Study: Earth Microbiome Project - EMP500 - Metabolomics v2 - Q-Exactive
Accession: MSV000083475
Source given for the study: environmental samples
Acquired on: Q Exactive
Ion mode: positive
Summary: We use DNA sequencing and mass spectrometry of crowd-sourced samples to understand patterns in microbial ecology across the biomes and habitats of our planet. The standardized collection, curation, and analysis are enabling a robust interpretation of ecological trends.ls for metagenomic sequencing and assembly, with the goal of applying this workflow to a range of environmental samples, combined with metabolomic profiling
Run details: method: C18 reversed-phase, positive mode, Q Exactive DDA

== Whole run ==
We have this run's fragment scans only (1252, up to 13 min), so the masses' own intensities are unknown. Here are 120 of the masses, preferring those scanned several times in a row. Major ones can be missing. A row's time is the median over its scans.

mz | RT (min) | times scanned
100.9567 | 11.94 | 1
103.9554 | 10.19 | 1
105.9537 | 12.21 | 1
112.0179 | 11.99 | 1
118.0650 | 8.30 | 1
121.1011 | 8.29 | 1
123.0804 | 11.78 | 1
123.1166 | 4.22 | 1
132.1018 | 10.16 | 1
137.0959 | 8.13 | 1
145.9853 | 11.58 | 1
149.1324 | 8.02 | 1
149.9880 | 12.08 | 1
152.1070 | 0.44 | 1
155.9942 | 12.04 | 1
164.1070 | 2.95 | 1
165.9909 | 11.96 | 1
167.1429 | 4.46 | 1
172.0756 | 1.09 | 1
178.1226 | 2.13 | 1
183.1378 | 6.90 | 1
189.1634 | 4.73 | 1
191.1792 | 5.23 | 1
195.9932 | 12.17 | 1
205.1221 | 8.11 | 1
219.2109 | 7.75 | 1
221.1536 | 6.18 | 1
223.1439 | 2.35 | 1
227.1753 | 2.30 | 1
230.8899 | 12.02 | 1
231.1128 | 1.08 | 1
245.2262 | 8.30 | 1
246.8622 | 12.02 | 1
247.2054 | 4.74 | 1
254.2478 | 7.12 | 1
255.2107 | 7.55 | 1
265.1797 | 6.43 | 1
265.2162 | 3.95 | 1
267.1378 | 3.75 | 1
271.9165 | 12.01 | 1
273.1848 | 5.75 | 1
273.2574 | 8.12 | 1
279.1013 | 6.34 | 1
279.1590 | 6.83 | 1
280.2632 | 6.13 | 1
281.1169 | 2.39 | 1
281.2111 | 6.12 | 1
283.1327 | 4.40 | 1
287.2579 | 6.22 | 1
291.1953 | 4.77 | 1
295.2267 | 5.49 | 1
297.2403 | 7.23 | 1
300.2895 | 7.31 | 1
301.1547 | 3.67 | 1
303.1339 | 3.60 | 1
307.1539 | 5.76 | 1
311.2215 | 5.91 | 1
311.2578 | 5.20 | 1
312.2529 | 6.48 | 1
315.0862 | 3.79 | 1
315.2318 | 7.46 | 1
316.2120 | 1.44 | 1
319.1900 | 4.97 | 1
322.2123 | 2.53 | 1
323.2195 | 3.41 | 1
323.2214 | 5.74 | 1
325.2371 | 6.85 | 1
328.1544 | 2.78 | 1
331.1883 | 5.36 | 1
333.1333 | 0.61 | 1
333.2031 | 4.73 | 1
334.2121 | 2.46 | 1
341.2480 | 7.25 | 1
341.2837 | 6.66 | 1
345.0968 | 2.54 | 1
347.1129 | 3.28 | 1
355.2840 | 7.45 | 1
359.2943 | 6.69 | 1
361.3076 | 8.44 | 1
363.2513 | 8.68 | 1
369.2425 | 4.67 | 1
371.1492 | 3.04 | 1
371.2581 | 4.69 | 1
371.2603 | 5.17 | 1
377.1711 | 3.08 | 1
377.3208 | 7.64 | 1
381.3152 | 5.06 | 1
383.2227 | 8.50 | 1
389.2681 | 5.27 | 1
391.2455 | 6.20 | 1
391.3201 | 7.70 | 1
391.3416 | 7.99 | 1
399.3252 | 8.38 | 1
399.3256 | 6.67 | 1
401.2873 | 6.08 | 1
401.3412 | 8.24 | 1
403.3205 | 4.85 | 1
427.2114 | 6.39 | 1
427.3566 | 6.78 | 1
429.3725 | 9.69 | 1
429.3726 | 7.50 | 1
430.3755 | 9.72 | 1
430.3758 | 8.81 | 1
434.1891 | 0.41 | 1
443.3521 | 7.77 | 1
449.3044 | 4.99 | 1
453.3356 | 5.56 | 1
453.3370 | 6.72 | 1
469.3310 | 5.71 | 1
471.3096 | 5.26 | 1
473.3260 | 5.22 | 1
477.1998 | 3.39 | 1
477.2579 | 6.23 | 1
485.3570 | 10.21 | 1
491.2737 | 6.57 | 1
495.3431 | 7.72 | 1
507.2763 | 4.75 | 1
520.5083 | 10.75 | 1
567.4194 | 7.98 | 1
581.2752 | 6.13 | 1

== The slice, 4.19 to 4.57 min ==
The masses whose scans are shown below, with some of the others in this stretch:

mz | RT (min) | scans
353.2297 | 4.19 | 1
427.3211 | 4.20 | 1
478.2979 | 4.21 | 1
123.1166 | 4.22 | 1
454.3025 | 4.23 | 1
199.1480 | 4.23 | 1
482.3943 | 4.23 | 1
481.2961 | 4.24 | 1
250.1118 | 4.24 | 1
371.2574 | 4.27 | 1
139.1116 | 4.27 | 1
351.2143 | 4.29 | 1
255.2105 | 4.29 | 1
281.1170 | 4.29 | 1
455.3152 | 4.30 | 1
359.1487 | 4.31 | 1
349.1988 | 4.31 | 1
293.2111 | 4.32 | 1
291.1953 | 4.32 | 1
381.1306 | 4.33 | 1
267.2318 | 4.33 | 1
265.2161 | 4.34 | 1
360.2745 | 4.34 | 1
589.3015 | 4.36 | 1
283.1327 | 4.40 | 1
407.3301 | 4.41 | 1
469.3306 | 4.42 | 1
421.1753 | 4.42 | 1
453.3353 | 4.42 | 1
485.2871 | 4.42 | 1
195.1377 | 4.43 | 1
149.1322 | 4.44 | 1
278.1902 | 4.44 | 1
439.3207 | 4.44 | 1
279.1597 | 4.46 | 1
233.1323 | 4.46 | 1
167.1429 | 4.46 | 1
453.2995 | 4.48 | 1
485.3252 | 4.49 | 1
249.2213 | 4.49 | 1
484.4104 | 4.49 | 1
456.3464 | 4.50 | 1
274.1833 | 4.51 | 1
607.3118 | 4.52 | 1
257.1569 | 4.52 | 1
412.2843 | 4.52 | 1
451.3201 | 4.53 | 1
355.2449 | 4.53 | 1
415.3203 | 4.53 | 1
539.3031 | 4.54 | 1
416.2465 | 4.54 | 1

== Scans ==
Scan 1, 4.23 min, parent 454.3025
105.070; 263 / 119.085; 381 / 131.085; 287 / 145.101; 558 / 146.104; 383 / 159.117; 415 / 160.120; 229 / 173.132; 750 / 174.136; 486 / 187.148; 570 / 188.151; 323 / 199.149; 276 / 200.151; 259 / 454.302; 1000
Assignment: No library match. Formula: undetermined. Fragments with one fitting formula: 173.132 C13H17+, 159.117 C12H15+, 131.085 C10H11+, 119.085 C9H11+, 105.070 C8H9+.

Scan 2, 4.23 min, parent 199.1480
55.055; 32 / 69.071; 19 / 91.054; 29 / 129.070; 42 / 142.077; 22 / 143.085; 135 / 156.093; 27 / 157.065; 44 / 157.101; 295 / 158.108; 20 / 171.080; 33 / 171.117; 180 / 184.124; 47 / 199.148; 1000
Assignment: Ion formula C15H19+; adduct and structure open. Estimated probability 1.00.

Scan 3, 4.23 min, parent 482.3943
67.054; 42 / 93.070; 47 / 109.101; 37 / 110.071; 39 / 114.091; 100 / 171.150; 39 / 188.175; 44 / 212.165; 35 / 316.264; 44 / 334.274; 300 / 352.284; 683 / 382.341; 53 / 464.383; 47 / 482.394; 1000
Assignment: Ion C27H52N3O4+; neutral C27H51N3O4, RDBE 4; structure open.

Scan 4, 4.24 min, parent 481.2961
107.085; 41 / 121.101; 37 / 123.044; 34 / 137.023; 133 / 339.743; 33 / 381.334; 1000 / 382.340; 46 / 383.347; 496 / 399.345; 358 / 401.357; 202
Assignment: Tentative composition C30H41O5+. This scan alone may not settle the call. Some main peaks are unassigned, so the spectrum may be mixed.

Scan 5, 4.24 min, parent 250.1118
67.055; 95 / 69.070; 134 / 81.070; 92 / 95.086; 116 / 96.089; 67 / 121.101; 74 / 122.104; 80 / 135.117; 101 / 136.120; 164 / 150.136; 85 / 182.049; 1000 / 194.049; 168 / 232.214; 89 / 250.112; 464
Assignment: Fragment formulas: 194.049 C7H8N5S+, 182.049 C6H8N5S+, 95.086 C7H11+, 69.070 C5H9+. Ion C11H16N5S+, likely [M+H]+ of C11H15N5S; structure open. Estimated probability 0.93.
Ranked candidates for C11H15N5S [M+H]+: N-(3-methylbut-2-enyl)-2-methylsulfanyl-7H-purin-6-amine, CSc1nc(NCC=C(C)C)c2[nH]cnc2n1: 52%; something else: 48%

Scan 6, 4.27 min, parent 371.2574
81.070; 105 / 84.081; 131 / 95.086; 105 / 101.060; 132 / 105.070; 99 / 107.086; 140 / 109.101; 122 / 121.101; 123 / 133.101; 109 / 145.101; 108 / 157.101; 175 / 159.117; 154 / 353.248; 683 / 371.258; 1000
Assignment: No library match. Formula: undetermined. Losses from the precursor: H2O to 353.248. Fragments with one fitting formula: 159.117 C12H15+, 157.101 C12H13+, 107.086 C8H11+, 101.060 C5H9O2+, 84.081 C5H10N+.

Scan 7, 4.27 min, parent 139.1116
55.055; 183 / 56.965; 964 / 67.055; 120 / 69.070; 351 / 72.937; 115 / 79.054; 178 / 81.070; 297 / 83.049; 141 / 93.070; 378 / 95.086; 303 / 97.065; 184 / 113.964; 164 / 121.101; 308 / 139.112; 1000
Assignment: Ion formula C9H15O+; adduct and structure open. Estimated probability 1.00.
Ranked candidates: Trans,cis-2,6-Nonadienal, CCC=CCCC=CC=O as [M+H]+: 10%; 4-Hydroxynonenal, CCCCCC(O)C=CC=O as [M+H-H2O]+: 5%; 2-prop-2-enylcyclohexan-1-one, C=CCC1CCCCC1=O as [M+H]+: 3%; something else: 82%

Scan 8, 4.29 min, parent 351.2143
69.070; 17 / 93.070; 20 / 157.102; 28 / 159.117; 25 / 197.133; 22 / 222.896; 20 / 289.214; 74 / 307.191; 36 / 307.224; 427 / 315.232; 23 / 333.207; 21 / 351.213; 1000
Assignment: Tentative composition C18H32NaO5+. Estimated probability 0.68.

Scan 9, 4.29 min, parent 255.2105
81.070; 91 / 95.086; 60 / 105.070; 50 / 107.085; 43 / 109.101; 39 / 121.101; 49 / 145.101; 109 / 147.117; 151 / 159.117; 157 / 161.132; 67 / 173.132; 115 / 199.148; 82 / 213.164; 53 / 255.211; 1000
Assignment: Assigned product ions: 173.132 C13H17+, 159.117 C12H15+. Ion formula C19H27+; adduct and structure open. Estimated probability 1.00. Class: Steroids and steroid derivatives.

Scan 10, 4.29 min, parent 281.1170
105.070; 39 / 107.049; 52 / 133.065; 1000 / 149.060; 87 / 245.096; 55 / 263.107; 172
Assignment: Ion formula C18H17O3+; adduct and structure open. Estimated probability 0.98. Class: Furanoid lignans.

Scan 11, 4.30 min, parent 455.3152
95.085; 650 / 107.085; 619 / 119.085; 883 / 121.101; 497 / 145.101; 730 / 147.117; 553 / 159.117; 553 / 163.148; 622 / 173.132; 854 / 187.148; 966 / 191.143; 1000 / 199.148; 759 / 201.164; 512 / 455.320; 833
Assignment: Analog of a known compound (C=C(C)C1CCC2(C(=O)O)CCC3(C)C(CCC4C5(C)CCC(=O)C(C)(C)C5C(O)CC43C)C12); mass difference -16.0313, -CH4. So [M+H]+ of C29H42O4. The scaffold is a hypothesis.

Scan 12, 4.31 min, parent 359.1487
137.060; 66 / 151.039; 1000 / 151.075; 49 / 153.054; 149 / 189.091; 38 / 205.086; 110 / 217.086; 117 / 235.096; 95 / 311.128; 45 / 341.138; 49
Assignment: Fragments: 217.086 C13H13O3+, 153.054 C8H9O3+, 151.039 C8H7O3+. Ion C20H23O6+, likely [M+H]+ of C20H22O6; structure open. Estimated probability 0.85.
Ranked candidates for C20H22O6 [M+H]+: COc1cc(C(=O)C(C)C(C)C(=O)c2ccc(O)c(OC)c2)ccc1O: 21%; COc1cc(C(=O)C2COC(c3ccc(O)c(OC)c3)C2C)ccc1O: 14%; something else: 65%

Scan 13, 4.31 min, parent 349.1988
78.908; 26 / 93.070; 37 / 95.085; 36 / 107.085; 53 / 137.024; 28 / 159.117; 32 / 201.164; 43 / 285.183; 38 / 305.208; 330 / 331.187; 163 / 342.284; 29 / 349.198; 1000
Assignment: Tentative composition C18H30NaO5+. Estimated probability 0.83.
Ranked candidates for C18H30O5 [M+Na]+: Penisporolide A, CCC(O)CCCCC1CCC2(CC3OC(=O)C(C)(C)C3O2)O1: 11%; Gloeosporone, CCCCCC1CCCCCC(CC(=O)C2(O)CCC(=O)O2)O1: 6%; something else: 83%

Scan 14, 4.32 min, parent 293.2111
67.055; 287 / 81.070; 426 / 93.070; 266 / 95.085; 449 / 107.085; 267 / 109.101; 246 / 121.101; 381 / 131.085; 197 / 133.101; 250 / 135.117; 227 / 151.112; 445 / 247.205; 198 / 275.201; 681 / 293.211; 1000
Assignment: Ion formula C18H29O3+; adduct and structure open. Estimated probability 1.00. Class: Fatty Acyls.

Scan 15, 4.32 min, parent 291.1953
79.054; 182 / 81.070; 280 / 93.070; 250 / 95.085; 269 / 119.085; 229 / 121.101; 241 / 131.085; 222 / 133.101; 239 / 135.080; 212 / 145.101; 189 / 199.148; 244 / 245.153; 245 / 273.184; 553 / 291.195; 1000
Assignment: Peaks explained: 273.184 C18H25O2+, 95.085 C7H11+, 81.070 C6H9+. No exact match. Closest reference: FA 18:2;O3 ([M+H-2H2O]+ 293.2111), shifted by -2.0157 (-H2). Ion formula C18H27O3+. The scaffold is a hypothesis.

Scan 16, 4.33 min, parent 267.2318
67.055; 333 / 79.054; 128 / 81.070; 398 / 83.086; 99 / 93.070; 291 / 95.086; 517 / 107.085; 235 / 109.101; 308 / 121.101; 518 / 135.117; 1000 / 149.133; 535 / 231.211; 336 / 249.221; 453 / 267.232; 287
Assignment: Peaks explained: 149.133 C11H17+, 95.086 C7H11+. Ion formula C17H31O2+; adduct and structure open. Estimated probability 1.00.

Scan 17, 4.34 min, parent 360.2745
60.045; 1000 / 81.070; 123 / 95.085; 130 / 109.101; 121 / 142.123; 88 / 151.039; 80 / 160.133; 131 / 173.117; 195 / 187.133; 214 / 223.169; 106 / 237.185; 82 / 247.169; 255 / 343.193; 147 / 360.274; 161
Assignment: Peaks explained: 247.169 C16H23O2+, 187.133 C10H19O3+, 60.045 C2H6NO+. Ion C19H38NO5+, likely [M+H]+ of C19H37NO5; structure open. Estimated probability 0.75.

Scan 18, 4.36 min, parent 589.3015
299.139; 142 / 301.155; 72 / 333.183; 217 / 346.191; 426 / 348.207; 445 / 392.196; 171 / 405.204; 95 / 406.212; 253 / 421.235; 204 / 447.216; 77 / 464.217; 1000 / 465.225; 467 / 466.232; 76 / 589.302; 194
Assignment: Ion C33H41N4O6+, likely [M+H]+ of C33H40N4O6; structure open. Estimated probability 0.85.
Ranked candidates for C33H40N4O6 [M+H]+: CC=C1C(=CC2=NC(=Cc3[nH]c(CC4NC(=O)C(CC)=C4C)c(C)c3CCC(=O)O)C(CCC(=O)O)=C2C)NC(=O)C1C (in silico): 10%; something else: 90%

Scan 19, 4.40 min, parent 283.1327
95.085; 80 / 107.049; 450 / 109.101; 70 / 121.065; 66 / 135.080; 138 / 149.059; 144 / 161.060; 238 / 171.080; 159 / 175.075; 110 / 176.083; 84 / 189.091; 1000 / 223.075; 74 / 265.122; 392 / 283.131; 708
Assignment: Fragments: 265.122 C18H17O2+, 189.091 C12H13O2+, 107.049 C7H7O+. Ion formula C18H19O3+; adduct and structure open. Estimated probability 1.00.

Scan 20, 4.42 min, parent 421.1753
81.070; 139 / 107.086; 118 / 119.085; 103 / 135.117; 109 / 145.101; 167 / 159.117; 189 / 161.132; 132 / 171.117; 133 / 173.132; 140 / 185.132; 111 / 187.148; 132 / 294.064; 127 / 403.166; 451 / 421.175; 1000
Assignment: Best formula C24H24N2O5 as [M+H]+; not identified further.

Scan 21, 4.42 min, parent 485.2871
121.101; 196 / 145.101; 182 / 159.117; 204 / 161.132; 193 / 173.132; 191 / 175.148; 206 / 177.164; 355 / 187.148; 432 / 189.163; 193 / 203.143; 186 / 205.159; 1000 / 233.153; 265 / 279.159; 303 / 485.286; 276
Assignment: Tentative composition C27H42NaO6+. This ion alone may not settle the call. Estimated probability 0.64.

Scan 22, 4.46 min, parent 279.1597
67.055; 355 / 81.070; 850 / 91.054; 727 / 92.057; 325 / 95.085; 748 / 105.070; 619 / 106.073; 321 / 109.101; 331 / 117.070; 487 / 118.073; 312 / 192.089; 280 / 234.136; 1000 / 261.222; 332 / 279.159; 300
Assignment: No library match. Formula: undetermined. Fragments with one fitting formula: 117.070 C9H9+, 105.070 C8H9+, 95.085 C7H11+, 91.054 C7H7+, 81.070 C6H9+.

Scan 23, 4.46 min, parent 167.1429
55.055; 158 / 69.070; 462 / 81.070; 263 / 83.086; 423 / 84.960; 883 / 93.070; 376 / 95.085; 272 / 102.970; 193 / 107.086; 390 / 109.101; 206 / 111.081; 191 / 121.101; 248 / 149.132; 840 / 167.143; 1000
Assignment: Ion formula C11H19O+; adduct and structure open. Estimated probability 1.00.

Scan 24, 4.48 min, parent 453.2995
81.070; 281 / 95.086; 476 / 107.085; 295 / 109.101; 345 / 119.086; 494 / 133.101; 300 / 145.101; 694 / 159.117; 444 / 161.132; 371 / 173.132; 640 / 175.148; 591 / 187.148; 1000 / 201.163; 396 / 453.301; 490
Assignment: Assigned product ions: 187.148 C14H19+, 173.132 C13H17+. Ion formula C29H41O4+; adduct and structure open. Estimated probability 1.00.

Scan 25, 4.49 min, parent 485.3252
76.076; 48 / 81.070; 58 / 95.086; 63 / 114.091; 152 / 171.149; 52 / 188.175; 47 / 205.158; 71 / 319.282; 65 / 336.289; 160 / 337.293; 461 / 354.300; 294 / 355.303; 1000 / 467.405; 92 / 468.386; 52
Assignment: Tentative composition C30H45O5+. This scan alone may not settle the call.

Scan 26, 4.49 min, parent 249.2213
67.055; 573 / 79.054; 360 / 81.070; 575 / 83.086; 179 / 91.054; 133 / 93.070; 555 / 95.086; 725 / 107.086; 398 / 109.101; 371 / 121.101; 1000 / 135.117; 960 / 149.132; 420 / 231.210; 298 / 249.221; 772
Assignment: Assigned ions: 95.086 C7H11+, 81.070 C6H9+, 67.055 C5H7+. Ion formula C17H29O+; adduct and structure open. Estimated probability 1.00.

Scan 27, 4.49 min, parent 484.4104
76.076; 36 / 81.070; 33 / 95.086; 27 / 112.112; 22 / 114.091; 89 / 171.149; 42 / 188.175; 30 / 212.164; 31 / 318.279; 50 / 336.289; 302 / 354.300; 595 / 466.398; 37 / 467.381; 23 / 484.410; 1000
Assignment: Assigned product ions: 354.300 C21H40NO3+, 336.289 C21H38NO2+, 171.149 C9H19N2O+, 114.091 C6H12NO+, 81.070 C6H9+, 76.076 C3H10NO+. Tentative composition C27H54N3O4+. Estimated probability 0.84.

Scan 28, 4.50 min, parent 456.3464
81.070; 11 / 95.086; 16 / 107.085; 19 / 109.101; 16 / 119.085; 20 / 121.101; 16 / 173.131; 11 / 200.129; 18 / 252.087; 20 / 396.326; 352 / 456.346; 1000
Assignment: Ion formula C29H46NO3+; adduct and structure open. Estimated probability 0.98.
Ranked candidates for C29H45NO3 [M+H]+: CC(=O)OC1CCC2(C)C(C1)C(=O)CC1C3CCC4C(C)C5CCC(C)CN5CC4C3CC12: 11%; CC(=O)OC1CC(C)CN2C3CC4C5CC=C6CC(O)CCC6(C)C5CCC4(C)C3C(C)C12: 4%; CC(=O)OC1CC2C3CC=C4CC(O)CCC4(C)C3CCC2(C)C1C(C)C1=NCC(C)CC1: 4%; something else: 81%

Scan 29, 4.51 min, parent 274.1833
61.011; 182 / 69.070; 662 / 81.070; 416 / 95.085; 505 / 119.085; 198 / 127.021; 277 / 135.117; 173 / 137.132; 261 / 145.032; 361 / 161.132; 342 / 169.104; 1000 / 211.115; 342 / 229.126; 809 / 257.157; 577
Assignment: Ion formula C14H28NO2S+; adduct and structure open. Estimated probability 0.93.

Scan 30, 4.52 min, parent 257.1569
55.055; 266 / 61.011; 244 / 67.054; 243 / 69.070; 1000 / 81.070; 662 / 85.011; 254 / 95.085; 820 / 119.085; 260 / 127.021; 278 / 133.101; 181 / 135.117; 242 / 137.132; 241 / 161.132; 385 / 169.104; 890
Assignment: Assigned ions: 169.104 C10H17S+, 95.085 C7H11+, 69.070 C5H9+. Tentative composition C14H25O2S+. Estimated probability 0.72.

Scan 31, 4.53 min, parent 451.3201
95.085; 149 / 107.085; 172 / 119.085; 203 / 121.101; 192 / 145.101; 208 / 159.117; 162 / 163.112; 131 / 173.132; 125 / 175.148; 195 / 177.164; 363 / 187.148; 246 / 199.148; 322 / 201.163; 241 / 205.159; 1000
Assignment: Assigned product ions: 205.159 C14H21O+, 199.148 C15H19+, 177.164 C13H21+. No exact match. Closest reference: 3-Hydroxy-11-ursen-28,13-olide, CC1CCC23CCC4(C)C5(C)CCC6C(C)(C)C(O)CCC6(C)C5C=CC4(OC2=O)C3C1C ([M+H-H2O]+ 437.3414), shifted by +13.9793 (+O -H2). That gives C30H43O3+. The formula is firmer than the structure.

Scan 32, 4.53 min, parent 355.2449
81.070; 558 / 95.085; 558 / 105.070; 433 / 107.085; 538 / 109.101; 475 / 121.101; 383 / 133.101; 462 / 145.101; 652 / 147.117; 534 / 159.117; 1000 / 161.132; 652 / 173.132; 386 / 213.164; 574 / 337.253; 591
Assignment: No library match. Ranked ion formulas (unconfirmed): C24H35S+, score 0.08. Fragments with one fitting formula: 161.132 C12H17+, 159.117 C12H15+, 107.085 C8H11+, 95.085 C7H11+, 81.070 C6H9+.

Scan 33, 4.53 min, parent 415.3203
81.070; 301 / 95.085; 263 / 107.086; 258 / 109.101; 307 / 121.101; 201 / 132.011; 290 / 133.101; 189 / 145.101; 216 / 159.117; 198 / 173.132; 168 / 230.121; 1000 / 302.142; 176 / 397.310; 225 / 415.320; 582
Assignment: Fragments: 109.101 C8H13+, 95.085 C7H11+, 81.070 C6H9+. Ion formula C27H43O3+; adduct and structure open. Estimated probability 0.99. Class: Steroids and steroid derivatives.

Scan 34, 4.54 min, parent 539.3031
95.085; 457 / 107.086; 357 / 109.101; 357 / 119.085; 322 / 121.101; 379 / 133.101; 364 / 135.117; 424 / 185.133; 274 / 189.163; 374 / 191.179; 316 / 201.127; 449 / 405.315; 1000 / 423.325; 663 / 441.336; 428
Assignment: Assigned product ions: 201.127 C14H17O+, 95.085 C7H11+. Tentative composition C29H47O7S+. Estimated probability 0.82.

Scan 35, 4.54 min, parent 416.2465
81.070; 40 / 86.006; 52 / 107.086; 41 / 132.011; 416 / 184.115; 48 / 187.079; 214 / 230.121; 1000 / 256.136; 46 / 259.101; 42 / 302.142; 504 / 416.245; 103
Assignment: Best formula C21H37NO5S as [M+H]+; not identified further.

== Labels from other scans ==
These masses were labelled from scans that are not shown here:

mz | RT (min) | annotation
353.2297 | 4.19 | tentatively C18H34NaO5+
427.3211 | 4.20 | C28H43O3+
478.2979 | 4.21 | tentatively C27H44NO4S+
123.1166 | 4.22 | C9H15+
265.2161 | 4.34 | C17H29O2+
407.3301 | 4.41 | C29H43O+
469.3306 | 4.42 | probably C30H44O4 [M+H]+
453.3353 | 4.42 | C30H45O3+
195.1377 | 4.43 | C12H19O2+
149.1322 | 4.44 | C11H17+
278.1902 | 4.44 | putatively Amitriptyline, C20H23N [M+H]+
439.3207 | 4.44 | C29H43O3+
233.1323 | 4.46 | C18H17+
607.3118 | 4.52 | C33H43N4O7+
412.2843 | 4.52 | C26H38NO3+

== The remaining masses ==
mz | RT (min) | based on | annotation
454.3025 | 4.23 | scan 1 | unassigned
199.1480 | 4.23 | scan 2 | C15H19+
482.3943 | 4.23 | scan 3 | C27H52N3O4+
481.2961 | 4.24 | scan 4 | tentatively C30H41O5+ (the spectrum may be mixed)
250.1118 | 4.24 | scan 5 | probably C11H15N5S [M+H]+
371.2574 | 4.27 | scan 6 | unassigned
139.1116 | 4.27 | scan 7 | C9H15O+
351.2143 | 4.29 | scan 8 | tentatively C18H32NaO5+
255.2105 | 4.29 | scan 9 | C19H27+
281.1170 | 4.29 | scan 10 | C18H17O3+
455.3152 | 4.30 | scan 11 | probably C29H42O4 [M+H]+
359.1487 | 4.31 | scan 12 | probably C20H22O6 [M+H]+
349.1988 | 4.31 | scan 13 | tentatively C18H30NaO5+
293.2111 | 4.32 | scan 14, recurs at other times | C18H29O3+ (perhaps background, or a peak's tail)
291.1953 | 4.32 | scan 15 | C18H27O3+
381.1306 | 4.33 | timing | probably [M+Na]+ of the molecule that gives 359.1487 (C20H22O6)
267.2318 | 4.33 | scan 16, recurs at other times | C17H31O2+ (perhaps background, or a peak's tail)
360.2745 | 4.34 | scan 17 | probably C19H37NO5 [M+H]+
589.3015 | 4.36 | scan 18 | probably C33H40N4O6 [M+H]+
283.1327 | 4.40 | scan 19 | C18H19O3+
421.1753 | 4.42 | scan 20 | probably C24H24N2O5 [M+H]+
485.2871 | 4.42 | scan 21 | tentatively C27H42NaO6+
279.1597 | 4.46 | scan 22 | unassigned
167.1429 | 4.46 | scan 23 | C11H19O+
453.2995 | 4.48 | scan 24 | C29H41O4+
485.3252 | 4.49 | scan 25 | tentatively C30H45O5+
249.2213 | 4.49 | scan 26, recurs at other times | C17H29O+ (perhaps background, or a peak's tail)
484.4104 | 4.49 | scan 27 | tentatively C27H54N3O4+
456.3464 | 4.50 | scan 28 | C29H46NO3+
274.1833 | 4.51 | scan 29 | C14H28NO2S+
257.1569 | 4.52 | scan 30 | tentatively C14H25O2S+
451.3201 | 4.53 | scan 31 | C30H43O3+
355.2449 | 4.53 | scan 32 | unassigned
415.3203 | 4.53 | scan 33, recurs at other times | C27H43O3+ (perhaps background, or a peak's tail)
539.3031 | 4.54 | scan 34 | tentatively C29H47O7S+
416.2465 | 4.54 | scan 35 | probably C21H37NO5S [M+H]+

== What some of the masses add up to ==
- At 4.31 min, 2 masses probably come from one molecule, C20H22O6: 359.1487 [M+H]+ and 381.1306 [M+Na]+.